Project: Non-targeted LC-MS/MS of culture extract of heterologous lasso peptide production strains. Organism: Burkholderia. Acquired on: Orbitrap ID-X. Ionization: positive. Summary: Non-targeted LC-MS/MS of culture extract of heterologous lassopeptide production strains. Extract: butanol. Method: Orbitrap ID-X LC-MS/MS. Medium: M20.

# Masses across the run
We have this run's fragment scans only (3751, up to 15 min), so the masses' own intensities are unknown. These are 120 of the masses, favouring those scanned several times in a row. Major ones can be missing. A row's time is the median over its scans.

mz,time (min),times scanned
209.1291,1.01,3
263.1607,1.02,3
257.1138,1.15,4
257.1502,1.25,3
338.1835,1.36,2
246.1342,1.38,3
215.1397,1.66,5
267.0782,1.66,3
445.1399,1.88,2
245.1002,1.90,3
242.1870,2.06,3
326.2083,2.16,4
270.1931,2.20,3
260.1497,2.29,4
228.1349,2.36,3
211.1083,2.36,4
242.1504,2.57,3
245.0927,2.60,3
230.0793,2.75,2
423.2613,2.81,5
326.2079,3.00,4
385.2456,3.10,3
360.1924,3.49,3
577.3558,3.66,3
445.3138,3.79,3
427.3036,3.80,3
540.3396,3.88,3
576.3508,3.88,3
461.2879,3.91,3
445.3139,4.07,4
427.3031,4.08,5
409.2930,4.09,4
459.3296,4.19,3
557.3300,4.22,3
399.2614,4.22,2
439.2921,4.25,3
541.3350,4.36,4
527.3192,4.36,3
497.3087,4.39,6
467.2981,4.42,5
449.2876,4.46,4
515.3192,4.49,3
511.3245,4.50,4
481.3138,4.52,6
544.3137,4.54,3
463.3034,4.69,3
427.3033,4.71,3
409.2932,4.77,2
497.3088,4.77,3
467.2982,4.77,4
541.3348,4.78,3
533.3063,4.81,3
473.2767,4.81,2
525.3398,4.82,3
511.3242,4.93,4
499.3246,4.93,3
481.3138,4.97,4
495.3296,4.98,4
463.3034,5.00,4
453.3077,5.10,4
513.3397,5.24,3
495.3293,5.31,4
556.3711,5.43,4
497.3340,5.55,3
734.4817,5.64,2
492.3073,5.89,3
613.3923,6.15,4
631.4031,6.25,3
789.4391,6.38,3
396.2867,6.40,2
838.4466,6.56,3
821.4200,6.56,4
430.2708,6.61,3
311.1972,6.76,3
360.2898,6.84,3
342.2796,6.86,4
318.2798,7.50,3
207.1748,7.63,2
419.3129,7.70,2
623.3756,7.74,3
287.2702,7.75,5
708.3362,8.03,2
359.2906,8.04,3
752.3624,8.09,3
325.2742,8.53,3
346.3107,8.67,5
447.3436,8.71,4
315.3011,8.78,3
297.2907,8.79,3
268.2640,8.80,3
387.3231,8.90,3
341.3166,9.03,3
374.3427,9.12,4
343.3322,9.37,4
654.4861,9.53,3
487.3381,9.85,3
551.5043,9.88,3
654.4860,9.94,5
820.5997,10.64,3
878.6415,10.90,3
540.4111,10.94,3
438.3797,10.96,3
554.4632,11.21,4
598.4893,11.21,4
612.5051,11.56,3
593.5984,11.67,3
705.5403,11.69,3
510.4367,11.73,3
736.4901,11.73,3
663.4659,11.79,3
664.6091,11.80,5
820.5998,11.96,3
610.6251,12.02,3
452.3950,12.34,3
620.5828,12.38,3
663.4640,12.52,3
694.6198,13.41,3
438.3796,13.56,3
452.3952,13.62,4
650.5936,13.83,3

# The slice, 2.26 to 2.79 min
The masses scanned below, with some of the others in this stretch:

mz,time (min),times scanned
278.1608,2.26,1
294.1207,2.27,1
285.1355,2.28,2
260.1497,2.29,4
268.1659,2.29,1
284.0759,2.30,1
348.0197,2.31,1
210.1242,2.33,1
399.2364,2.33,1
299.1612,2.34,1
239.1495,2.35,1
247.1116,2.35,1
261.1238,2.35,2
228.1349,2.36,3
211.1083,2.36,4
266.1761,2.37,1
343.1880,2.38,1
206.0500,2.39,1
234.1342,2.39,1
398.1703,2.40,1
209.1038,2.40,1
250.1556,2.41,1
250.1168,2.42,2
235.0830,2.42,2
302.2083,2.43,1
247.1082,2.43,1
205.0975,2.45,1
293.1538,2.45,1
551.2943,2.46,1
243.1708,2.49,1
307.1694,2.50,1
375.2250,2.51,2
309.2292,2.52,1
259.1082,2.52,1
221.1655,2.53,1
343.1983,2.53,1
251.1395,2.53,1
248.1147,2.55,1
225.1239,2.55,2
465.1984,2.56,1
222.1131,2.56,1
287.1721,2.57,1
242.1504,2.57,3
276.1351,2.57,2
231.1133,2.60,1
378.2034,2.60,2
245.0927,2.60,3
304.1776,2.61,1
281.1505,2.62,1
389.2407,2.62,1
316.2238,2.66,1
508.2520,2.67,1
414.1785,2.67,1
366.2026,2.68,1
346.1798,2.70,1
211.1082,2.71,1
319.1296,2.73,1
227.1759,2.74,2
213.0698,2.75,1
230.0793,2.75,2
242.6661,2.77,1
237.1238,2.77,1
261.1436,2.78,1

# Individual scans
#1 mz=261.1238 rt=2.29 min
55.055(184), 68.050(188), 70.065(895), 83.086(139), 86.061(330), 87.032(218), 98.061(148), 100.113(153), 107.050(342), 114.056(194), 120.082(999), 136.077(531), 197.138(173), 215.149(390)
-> Ion C14H17N2O3+, likely [M+H]+ of C14H16N2O3; structure open.
Peak formulas, by exact mass:
136.077 = C8H10NO+ (C6H7NO2 lost)
120.082 = C8H10N+ (C6H7NO3 lost)
114.056 = C5H8NO2+ (C9H9NO lost)
107.050 = C7H7O+ (C7H10N2O2 lost)
98.061 = C5H8NO+ (C9H9NO2 lost)
86.061 = C4H8NO+ (C10H9NO2 lost)
83.086 = C6H11+ (C8H6N2O3 lost)
70.065 = C4H8N+ (C10H9NO3 lost)
68.050 = C4H6N+ (C10H11NO3 lost)
55.055 = C4H7+
Ranked candidates for C14H16N2O3 [M+H]+:
cyclo(tyrosyl-prolyl), O=C1NC(Cc2ccc(O)cc2)C(=O)N2CCCC12 (25%)
other (75%)

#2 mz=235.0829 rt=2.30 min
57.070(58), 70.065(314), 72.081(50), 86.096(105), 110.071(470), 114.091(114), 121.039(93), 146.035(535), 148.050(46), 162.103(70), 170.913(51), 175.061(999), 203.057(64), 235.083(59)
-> Ion formula C10H11N4O3+; adduct and structure open. Class: Carboxylic acids and derivatives.
Peak formulas, by exact mass:
235.083 = precursor
203.057 = C9H7N4O2+ (CH4O lost)
175.061 = C8H7N4O+ (C2H4O2 lost)
148.050 = C7H6N3O+ (C3H5NO2 lost)
146.035 = C7H4N3O+ (C3H7NO2 lost)
121.039 = C6H5N2O+ (C4H6N2O2 lost)
110.071 = C5H8N3+ (C5H3NO3 lost)
70.065 = C4H8N+ (C6H3N3O3 lost)

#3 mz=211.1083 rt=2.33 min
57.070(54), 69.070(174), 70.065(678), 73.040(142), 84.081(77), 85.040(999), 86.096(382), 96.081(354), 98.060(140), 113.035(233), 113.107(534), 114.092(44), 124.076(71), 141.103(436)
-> Ion formula C10H15N2O3+; adduct and structure open.
Peak formulas, by exact mass:
141.103 = C7H13N2O+ (C3H2O2 lost)
124.076 = C7H10NO+ (C3H5NO2 lost)
114.092 = C6H12NO+ (C4H3NO2 lost)
113.107 = C6H13N2+ (C4H2O3 lost)
113.035 = C4H5N2O2+ (C6H10O lost)
98.060 = C5H8NO+ (C5H7NO2 lost)
96.081 = C6H10N+ (C4H5NO3 lost)
86.096 = C5H12N+ (C5H3NO3 lost)
85.040 = C3H5N2O+ (C7H10O2 lost)
84.081 = C5H10N+ (C5H5NO3 lost)
73.040 = C2H5N2O+ (C8H10O2 lost)
70.065 = C4H8N+ (C6H7NO3 lost)
69.070 = C5H9+ (C5H6N2O3 lost)
57.070 = C4H9+ (C6H6N2O3 lost)

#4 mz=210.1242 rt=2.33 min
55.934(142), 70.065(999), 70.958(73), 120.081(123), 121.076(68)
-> Ion C10H16N3O2+, likely [M+H]+ of C10H15N3O2; structure open.
Peak formulas, by exact mass:
121.076 = C7H9N2+ (C3H7NO2 lost)
120.081 = C8H10N+ (C2H6N2O2 lost)
70.065 = C4H8N+ (C6H8N2O2 lost)

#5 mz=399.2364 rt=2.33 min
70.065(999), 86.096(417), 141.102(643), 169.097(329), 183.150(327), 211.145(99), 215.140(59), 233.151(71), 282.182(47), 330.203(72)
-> Ion C17H31N6O5+, likely [M+H]+ of C17H30N6O5; structure open.
Peak formulas, by exact mass:
330.203 = C15H28N3O5+ (C2H3N3 lost)
282.182 = C14H24N3O3+ (C3H7N3O2 lost)
215.140 = C10H19N2O3+ (C7H12N4O2 lost)
211.145 = C11H19N2O2+ (C6H12N4O3 lost)
183.150 = C10H19N2O+
169.097 = C8H13N2O2+
141.102 = C7H13N2O+
86.096 = C5H12N+
70.065 = C4H8N+
Ranked candidates for C17H30N6O5 [M+H]+:
CC(C)CC(NC(=O)C1CCCN1)C(=O)NC(CC(N)=O)C(=O)NCC(N)=O (in silico) (20%)
other (80%)

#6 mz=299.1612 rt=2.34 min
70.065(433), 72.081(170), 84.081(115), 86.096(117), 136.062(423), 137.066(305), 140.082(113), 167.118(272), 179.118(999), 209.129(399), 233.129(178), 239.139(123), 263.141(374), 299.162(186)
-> Ion C14H23N2O5+, likely [M+H]+ of C14H22N2O5; structure open.
Peak formulas, by exact mass:
299.162 = precursor
239.139 = C12H19N2O3+ (C2H4O2 lost)
233.129 = C13H17N2O2+
209.129 = C11H17N2O2+ (C3H6O3 lost)
179.118 = C10H15N2O+ (C4H8O4 lost)
167.118 = C9H15N2O+ (C5H8O4 lost)
86.096 = C5H12N+
84.081 = C5H10N+
72.081 = C4H10N+
70.065 = C4H8N+

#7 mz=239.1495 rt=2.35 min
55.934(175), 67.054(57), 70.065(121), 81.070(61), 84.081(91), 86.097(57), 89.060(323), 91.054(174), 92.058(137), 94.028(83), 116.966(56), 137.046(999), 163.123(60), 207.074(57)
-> Small ions: 163.123 C10H15N2+, 137.046 C5H5N4O+, 89.060 C4H9O2+, 86.097 C5H12N+, 84.081 C5H10N+, 70.065 C4H8N+.

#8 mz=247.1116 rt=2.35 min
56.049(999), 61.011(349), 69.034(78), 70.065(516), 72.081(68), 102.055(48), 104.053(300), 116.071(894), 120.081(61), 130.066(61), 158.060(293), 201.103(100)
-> Likely Methionylproline, CSCCC(N)C(=O)N1CCCC1C(=O)O or a close isomer (C10H18N2O3S, [M+H]+). Class: Carboxylic acids and derivatives.
Peak formulas, by exact mass:
130.066 = C9H8N+
120.081 = C8H10N+
116.071 = C5H10NO2+ (C5H9NOS lost)
104.053 = C4H10NS+ (C6H9NO3 lost)
102.055 = C4H8NO2+ (C6H11NOS lost)
72.081 = C4H10N+ (C6H9NO3S lost)
70.065 = C4H8N+ (C6H11NO3S lost)
69.034 = C4H5O+ (C6H14N2O2S lost)
61.011 = C2H5S+ (C8H14N2O3 lost)
56.049 = C3H6N+ (C7H13NO3S lost)

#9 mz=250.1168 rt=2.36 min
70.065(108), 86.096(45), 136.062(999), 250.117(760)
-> Ion C10H17N3NaO3+, likely [M+Na]+ of C10H17N3O3; structure open. This ion alone may not settle the call.
Peak formulas, by exact mass:
250.117 = precursor
86.096 = C5H12N+ (C5H5N2NaO3 lost)
70.065 = C4H8N+ (C6H9N2NaO3 lost)

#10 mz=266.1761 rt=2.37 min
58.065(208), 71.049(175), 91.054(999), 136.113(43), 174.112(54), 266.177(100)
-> Ion formula C15H24NO3+; adduct and structure open.
Peak formulas, by exact mass:
266.177 = precursor
174.112 = C8H16NO3+ (C7H8 lost)
136.113 = C9H14N+ (C6H10O3 lost)
91.054 = C7H7+ (C8H17NO3 lost)
71.049 = C4H7O+ (C11H17NO2 lost)
58.065 = C3H8N+
Ranked candidates for C15H24NO3 [M]+:
C[N+](C)(CCCC(O)CC(=O)O)Cc1ccccc1 (in silico) (17%)
other (83%)

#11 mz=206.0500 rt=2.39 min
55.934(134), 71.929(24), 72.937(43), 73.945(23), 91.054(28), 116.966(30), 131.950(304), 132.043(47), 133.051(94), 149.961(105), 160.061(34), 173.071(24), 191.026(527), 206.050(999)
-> Small ions: 133.051 C6H5N4+.

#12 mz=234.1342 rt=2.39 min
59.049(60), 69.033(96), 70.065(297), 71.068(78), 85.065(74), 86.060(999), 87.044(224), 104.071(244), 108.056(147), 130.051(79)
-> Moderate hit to Hopantenic acid, CC(C)(CO)C(O)C(=O)NCCCC(=O)O; C10H19NO5 as [M+H]+. The formula is firmer than the structure.
Peak formulas, by exact mass:
104.071 = C4H10NO2+ (C6H10O3 lost)
87.044 = C4H7O2+ (C6H13NO3 lost)
86.060 = C4H8NO+ (C6H12O4 lost)
85.065 = C5H9O+ (C5H11NO4 lost)
69.033 = C4H5O+ (C6H15NO4 lost)
59.049 = C3H7O+ (C7H13NO4 lost)

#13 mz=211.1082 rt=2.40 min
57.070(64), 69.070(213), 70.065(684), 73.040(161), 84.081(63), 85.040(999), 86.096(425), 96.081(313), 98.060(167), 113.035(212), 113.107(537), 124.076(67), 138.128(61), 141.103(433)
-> Ion formula C10H15N2O3+; adduct and structure open. Class: Carboxylic acids and derivatives.
Peak formulas, by exact mass:
141.103 = C7H13N2O+ (C3H2O2 lost)
124.076 = C7H10NO+ (C3H5NO2 lost)
113.107 = C6H13N2+ (C4H2O3 lost)
113.035 = C4H5N2O2+ (C6H10O lost)
98.060 = C5H8NO+ (C5H7NO2 lost)
96.081 = C6H10N+ (C4H5NO3 lost)
86.096 = C5H12N+ (C5H3NO3 lost)
85.040 = C3H5N2O+ (C7H10O2 lost)
84.081 = C5H10N+ (C5H5NO3 lost)
73.040 = C2H5N2O+ (C8H10O2 lost)
70.065 = C4H8N+ (C6H7NO3 lost)
69.070 = C5H9+ (C5H6N2O3 lost)
57.070 = C4H9+ (C6H6N2O3 lost)

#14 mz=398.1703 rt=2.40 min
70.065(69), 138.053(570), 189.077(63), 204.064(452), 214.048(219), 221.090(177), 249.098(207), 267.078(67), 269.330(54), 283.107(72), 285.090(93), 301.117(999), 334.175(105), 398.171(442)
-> Tentatively Pro-Tyr-Pro, O=C(NC(Cc1ccc(O)cc1)C(=O)N1CCCC1C(=O)O)C1CCCN1 or a related isomer (C19H25N3O5, [M+Na]+).
Peak formulas, by exact mass:
398.171 = precursor
283.107 = C16H15N2O3+
249.098 = C11H16NNaO4+•
221.090 = C9H14N2NaO3+ (C10H11NO2 lost)
214.048 = C10H9NNaO3+ (C9H16N2O2 lost)
204.064 = C9H11NNaO3+ (C10H14N2O2 lost)
138.053 = C5H9NNaO2+
70.065 = C4H8N+

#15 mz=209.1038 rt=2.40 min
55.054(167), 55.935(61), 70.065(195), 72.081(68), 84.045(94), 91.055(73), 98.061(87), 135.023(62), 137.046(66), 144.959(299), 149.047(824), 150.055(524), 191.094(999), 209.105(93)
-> Small ions: 98.061 C5H8NO+, 91.055 C7H7+, 84.045 C4H6NO+, 72.081 C4H10N+, 70.065 C4H8N+, 55.054 C4H7+.

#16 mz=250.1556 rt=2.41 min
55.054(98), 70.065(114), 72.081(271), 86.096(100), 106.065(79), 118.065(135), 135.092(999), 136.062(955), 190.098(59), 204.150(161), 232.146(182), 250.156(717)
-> Ion formula C13H20N3O2+; adduct and structure open.
Peak formulas, by exact mass:
250.156 = precursor
204.150 = C12H18N3+ (CH2O2 lost)
190.098 = C10H12N3O+ (C3H8O lost)
135.092 = C8H11N2+ (C5H9NO2 lost)
118.065 = C8H8N+ (C5H12N2O2 lost)
106.065 = C7H8N+ (C6H12N2O2 lost)
86.096 = C5H12N+ (C8H8N2O2 lost)
72.081 = C4H10N+ (C9H10N2O2 lost)
70.065 = C4H8N+ (C9H12N2O2 lost)
55.054 = C4H7+ (C9H13N3O2 lost)

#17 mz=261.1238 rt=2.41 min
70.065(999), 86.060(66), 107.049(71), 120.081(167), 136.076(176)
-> Ion C14H17N2O3+, likely [M+H]+ of C14H16N2O3; structure open.
Peak formulas, by exact mass:
136.076 = C8H10NO+ (C6H7NO2 lost)
120.081 = C8H10N+ (C6H7NO3 lost)
107.049 = C7H7O+ (C7H10N2O2 lost)
86.060 = C4H8NO+ (C10H9NO2 lost)
70.065 = C4H8N+ (C10H9NO3 lost)

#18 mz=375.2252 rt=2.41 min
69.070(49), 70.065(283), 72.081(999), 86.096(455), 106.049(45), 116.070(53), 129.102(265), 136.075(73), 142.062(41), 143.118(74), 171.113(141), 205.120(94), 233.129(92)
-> Ion formula C16H31N4O6+; adduct and structure open.
Peak formulas, by exact mass:
233.129 = C13H17N2O2+
171.113 = C8H15N2O2+
143.118 = C7H15N2O+
136.075 = C8H10NO+
129.102 = C6H13N2O+
116.070 = C5H10NO2+
106.049 = C3H8NO3+
86.096 = C5H12N+
72.081 = C4H10N+
70.065 = C4H8N+
69.070 = C5H9+

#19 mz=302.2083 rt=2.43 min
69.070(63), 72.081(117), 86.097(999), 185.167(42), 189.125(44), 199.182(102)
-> Ion C14H28N3O4+, likely [M+H]+ of C14H27N3O4; structure open.
Peak formulas, by exact mass:
86.097 = C5H12N+
72.081 = C4H10N+
69.070 = C5H9+

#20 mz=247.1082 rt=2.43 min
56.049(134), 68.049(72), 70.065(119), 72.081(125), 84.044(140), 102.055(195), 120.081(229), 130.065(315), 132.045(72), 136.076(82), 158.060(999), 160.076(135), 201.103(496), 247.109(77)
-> Ion C13H15N2O3+, likely [M+H]+ of C13H14N2O3; structure open.
Peak formulas, by exact mass:
247.109 = precursor
201.103 = C12H13N2O+ (CH2O2 lost)
160.076 = C10H10NO+ (C3H5NO2 lost)
158.060 = C10H8NO+ (C3H7NO2 lost)
136.076 = C8H10NO+ (C5H5NO2 lost)
132.045 = C8H6NO+ (C5H9NO2 lost)
130.065 = C9H8N+ (C4H7NO3 lost)
120.081 = C8H10N+ (C5H5NO3 lost)
102.055 = C4H8NO2+ (C9H7NO lost)
84.044 = C4H6NO+ (C9H9NO2 lost)
72.081 = C4H10N+ (C9H5NO3 lost)
70.065 = C4H8N+ (C9H7NO3 lost)
68.049 = C4H6N+ (C9H9NO3 lost)
56.049 = C3H6N+ (C10H9NO3 lost)
Ranked candidates for C13H14N2O3 [M+H]+:
CC1NC(C(=O)O)CC12C(=O)Nc1ccccc12 (in silico) (10%)
CC1NC(C)C2(OC1=O)C(=O)Nc1ccccc12 (in silico) (3%)
other (87%)

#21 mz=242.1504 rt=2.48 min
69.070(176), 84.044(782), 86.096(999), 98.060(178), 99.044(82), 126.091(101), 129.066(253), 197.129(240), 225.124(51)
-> Tentatively CC(C)CC1NC(=O)C(CCC(N)=O)NC1=O or a related isomer (C11H19N3O3, [M+H]+). Class: Carboxylic acids and derivatives.
Peak formulas, by exact mass:
225.124 = C11H17N2O3+ (NH3 lost)
197.129 = C10H17N2O2+ (CH3NO lost)
129.066 = C5H9N2O2+ (C6H11NO lost)
126.091 = C7H12NO+ (C4H8N2O2 lost)
99.044 = C5H7O2+ (C6H13N3O lost)
98.060 = C5H8NO+ (C6H12N2O2 lost)
86.096 = C5H12N+ (C6H8N2O3 lost)
84.044 = C4H6NO+ (C7H14N2O2 lost)
69.070 = C5H9+ (C6H11N3O3 lost)

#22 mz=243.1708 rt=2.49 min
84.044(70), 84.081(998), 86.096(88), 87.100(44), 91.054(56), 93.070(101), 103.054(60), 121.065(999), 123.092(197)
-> Ion C12H23N2O3+, likely [M+H]+ of C12H22N2O3; structure open.
Peak formulas, by exact mass:
123.092 = C7H11N2+ (C5H12O3 lost)
121.065 = C8H9O+
103.054 = C8H7+
93.070 = C7H9+ (C5H14N2O3 lost)
91.054 = C7H7+
86.096 = C5H12N+ (C7H11NO3 lost)
84.081 = C5H10N+ (C7H13NO3 lost)
84.044 = C4H6NO+ (C8H17NO2 lost)

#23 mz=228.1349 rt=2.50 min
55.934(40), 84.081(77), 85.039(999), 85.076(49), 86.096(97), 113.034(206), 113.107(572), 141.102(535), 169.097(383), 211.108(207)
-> Elutes with scan 9, and the two masses fit one molecule, C10H17N3O3, as [M+Na]+ there and [M+H]+ here. So this ion is probably C10H18N3O3+.
Peak formulas, by exact mass:
211.108 = C10H15N2O3+ (NH3 lost)
169.097 = C8H13N2O2+ (C2H5NO lost)
141.102 = C7H13N2O+ (C3H5NO2 lost)
113.107 = C6H13N2+ (C4H5NO3 lost)
113.034 = C4H5N2O2+ (C6H13NO lost)
86.096 = C5H12N+ (C5H6N2O3 lost)
85.076 = C4H9N2+ (C6H9NO3 lost)
85.039 = C3H5N2O+ (C7H13NO2 lost)
84.081 = C5H10N+ (C5H8N2O3 lost)
Ranked candidates for C10H17N3O3 [M+H]+:
Cordycedipeptide A, CCC(C)C1NC(=O)C(CC(N)=O)NC1=O (38%)
CC(C)CC1NC(=O)C(CC(N)=O)NC1=O (18%)
other (44%)

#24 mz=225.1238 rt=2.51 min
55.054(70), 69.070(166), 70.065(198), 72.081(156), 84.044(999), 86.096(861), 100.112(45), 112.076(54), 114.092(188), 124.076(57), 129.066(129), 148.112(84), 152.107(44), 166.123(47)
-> Appears at about the same time as scan 21, and together they fit one molecule, C11H19N3O3, as [M+H]+ there and [M+H-NH3]+ here. That would make the ion C11H17N2O3+.
Peak formulas, by exact mass:
166.123 = C10H16NO+ (CHNO2 lost)
152.107 = C9H14NO+ (C2H3NO2 lost)
148.112 = C10H14N+ (CH3NO3 lost)
129.066 = C5H9N2O2+ (C6H8O lost)
124.076 = C7H10NO+ (C4H7NO2 lost)
114.092 = C6H12NO+ (C5H5NO2 lost)
112.076 = C6H10NO+ (C5H7NO2 lost)
100.112 = C6H14N+ (C5H3NO3 lost)
86.096 = C5H12N+ (C6H5NO3 lost)
84.044 = C4H6NO+ (C7H11NO2 lost)
72.081 = C4H10N+ (C7H7NO3 lost)
70.065 = C4H8N+ (C7H9NO3 lost)
69.070 = C5H9+ (C6H8N2O3 lost)
55.054 = C4H7+ (C7H10N2O3 lost)

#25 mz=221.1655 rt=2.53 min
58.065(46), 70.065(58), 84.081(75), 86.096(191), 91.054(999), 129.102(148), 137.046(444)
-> Ion formula probably C13H21N2O+.
Peak formulas, by exact mass:
129.102 = C6H13N2O+ (C7H8 lost)
91.054 = C7H7+ (C6H14N2O lost)
86.096 = C5H12N+ (C8H9NO lost)
84.081 = C5H10N+ (C8H11NO lost)
70.065 = C4H8N+ (C9H13NO lost)
58.065 = C3H8N+ (C10H13NO lost)

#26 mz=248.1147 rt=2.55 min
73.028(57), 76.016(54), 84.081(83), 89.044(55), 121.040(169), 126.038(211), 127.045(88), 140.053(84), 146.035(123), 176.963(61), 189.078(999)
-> Ion C11H14N5O2+, likely [M+H]+ of C11H13N5O2; structure open.
Peak formulas, by exact mass:
189.078 = C9H9N4O+ (C2H5NO lost)
146.035 = C7H4N3O+ (C4H10N2O lost)
121.040 = C6H5N2O+ (C5H9N3O lost)
84.081 = C5H10N+ (C6H4N4O2 lost)
73.028 = C3H5O2+ (C8H9N5 lost)
Ranked candidates for C11H15N5O3 [M+H-H2O]+:
Galidesivir, N=c1[nH]cnc2c(C3NC(CO)C(O)C3O)c[nH]c12 (17%)
other (83%)

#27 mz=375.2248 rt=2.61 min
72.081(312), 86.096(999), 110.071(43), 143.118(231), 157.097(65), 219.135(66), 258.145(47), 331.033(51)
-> Ion C16H31N4O6+, likely [M+H]+ of C16H30N4O6; structure open. This scan alone may not settle the call.
Peak formulas, by exact mass:
258.145 = C11H20N3O4+ (C5H11NO2 lost)
219.135 = C9H19N2O4+ (C7H12N2O2 lost)
157.097 = C7H13N2O2+
143.118 = C7H15N2O+
110.071 = C5H8N3+
86.096 = C5H12N+
72.081 = C4H10N+

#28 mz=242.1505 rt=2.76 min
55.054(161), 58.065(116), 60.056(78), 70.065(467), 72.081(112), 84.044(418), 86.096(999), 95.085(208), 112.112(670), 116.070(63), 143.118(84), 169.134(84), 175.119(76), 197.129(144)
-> Ion formula probably C11H20N3O3+.
Peak formulas, by exact mass:
197.129 = C10H17N2O2+ (CH3NO lost)
169.134 = C9H17N2O+ (C2H3NO2 lost)
143.118 = C7H15N2O+ (C4H5NO2 lost)
116.070 = C5H10NO2+ (C6H10N2O lost)
112.112 = C7H14N+ (C4H6N2O3 lost)
95.085 = C7H11+ (C4H9N3O3 lost)
86.096 = C5H12N+ (C6H8N2O3 lost)
84.044 = C4H6NO+ (C7H14N2O2 lost)
72.081 = C4H10N+ (C7H10N2O3 lost)
70.065 = C4H8N+ (C7H12N2O3 lost)
58.065 = C3H8N+ (C8H12N2O3 lost)
55.054 = C4H7+ (C7H13N3O3 lost)

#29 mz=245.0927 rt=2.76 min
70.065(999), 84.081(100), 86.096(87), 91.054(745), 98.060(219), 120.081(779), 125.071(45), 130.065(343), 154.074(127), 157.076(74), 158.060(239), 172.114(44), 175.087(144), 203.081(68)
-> Ion formula probably C13H13N2O3+.
Peak formulas, by exact mass:
203.081 = C11H11N2O2+ (C2H2O lost)
175.087 = C10H11N2O+ (C3H2O2 lost)
158.060 = C10H8NO+ (C3H5NO2 lost)
157.076 = C10H9N2+ (C3H4O3 lost)
154.074 = C7H10N2O2+•
130.065 = C9H8N+ (C4H5NO3 lost)
125.071 = C6H9N2O+ (C7H4O2 lost)
120.081 = C8H10N+ (C5H3NO3 lost)
98.060 = C5H8NO+ (C8H5NO2 lost)
91.054 = C7H7+ (C6H6N2O3 lost)
70.065 = C4H8N+ (C9H5NO3 lost)

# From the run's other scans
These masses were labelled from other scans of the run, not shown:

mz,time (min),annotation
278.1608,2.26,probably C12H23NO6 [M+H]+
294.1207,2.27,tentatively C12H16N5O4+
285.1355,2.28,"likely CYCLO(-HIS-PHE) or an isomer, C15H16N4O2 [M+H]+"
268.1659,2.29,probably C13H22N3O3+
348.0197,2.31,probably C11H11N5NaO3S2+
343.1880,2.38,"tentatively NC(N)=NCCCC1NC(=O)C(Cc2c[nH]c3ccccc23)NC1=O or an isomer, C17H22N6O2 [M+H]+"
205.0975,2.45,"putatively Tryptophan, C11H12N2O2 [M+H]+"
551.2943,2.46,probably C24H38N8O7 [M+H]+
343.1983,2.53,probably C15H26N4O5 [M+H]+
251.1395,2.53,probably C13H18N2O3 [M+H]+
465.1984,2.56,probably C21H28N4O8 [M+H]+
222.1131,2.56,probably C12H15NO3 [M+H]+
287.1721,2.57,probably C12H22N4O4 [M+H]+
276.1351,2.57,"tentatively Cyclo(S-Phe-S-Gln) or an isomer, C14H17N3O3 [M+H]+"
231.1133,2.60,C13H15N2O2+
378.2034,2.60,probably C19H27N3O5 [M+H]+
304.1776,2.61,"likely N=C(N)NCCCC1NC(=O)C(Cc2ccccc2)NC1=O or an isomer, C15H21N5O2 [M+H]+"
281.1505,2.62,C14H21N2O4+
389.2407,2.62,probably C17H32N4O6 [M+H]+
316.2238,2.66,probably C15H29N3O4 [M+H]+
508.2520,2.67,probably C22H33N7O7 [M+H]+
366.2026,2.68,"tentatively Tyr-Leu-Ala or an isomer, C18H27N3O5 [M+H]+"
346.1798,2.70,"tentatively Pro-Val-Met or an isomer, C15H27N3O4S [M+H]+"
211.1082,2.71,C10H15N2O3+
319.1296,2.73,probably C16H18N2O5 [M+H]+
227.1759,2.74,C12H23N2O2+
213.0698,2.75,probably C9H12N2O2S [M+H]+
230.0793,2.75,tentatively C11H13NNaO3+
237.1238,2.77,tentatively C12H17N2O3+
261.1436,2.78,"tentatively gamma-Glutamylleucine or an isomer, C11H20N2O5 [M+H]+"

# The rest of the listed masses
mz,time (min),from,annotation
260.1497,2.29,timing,probably [M+H-H2O]+ of the molecule that gives 278.1608 (C12H23NO6)
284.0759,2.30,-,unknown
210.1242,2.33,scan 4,probably C10H15N3O2 [M+H]+
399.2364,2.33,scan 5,probably C17H30N6O5 [M+H]+
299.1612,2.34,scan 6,probably C14H22N2O5 [M+H]+
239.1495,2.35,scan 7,unknown
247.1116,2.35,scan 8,"likely Methionylproline or an isomer, C10H18N2O3S [M+H]+"
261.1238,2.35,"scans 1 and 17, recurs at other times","probably C14H16N2O3 [M+H]+ (perhaps background, or a peak's tail)"
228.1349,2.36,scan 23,probably C10H17N3O3 [M+H]+
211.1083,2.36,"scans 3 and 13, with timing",probably [M+H-NH3]+ of the molecule that gives 228.1349 (C10H17N3O3)
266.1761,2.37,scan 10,C15H24NO3+
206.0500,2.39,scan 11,unknown
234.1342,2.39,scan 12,"tentatively Hopantenic acid or an isomer, C10H19NO5 [M+H]+"
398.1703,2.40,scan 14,"tentatively Pro-Tyr-Pro or an isomer, C19H25N3O5 [M+Na]+"
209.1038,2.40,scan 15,unknown
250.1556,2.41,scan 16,C13H20N3O2+
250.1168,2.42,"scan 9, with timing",probably [M+Na]+ of the molecule that gives 228.1349 (C10H17N3O3)
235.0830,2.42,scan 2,C10H11N4O3+
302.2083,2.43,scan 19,probably C14H27N3O4 [M+H]+
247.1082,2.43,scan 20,probably C13H14N2O3 [M+H]+
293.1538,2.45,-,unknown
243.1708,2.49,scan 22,probably C12H22N2O3 [M+H]+
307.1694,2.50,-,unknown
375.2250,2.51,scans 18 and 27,probably C16H30N4O6 [M+H]+
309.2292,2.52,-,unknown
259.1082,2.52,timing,probably [M+H-NH3]+ of the molecule that gives 276.1351 (tentatively Cyclo(S-Phe-S-Gln) or an isomer)
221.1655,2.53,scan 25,tentatively C13H21N2O+
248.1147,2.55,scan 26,probably C11H13N5O2 [M+H]+
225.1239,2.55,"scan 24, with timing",probably [M+H-NH3]+ of the molecule that gives 242.1504 (tentatively CC(C)CC1NC(=O)C(CCC(N)=O)NC1=O or an isomer)
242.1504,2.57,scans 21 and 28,"tentatively CC(C)CC1NC(=O)C(CCC(N)=O)NC1=O or an isomer, C11H19N3O3 [M+H]+"
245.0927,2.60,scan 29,tentatively C13H13N2O3+
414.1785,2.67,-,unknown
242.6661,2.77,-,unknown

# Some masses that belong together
- At 2.26 min, 2 masses probably come from one molecule, C12H23NO6: 278.1608 [M+H]+ and 260.1497 [M+H-H2O]+.
- At 2.36 min, 3 masses probably come from one molecule, C10H17N3O3: 228.1349 [M+H]+, 250.1168 [M+Na]+ and 211.1083 [M+H-NH3]+.
- At 2.57 min, 2 masses probably come from one molecule, tentatively CC(C)CC1NC(=O)C(CCC(N)=O)NC1=O or an isomer (C11H19N3O3): 242.1504 [M+H]+ and 225.1239 [M+H-NH3]+.
- At 2.57 min, 2 masses probably come from one molecule, tentatively Cyclo(S-Phe-S-Gln) or an isomer (C14H17N3O3): 276.1351 [M+H]+ and 259.1082 [M+H-NH3]+.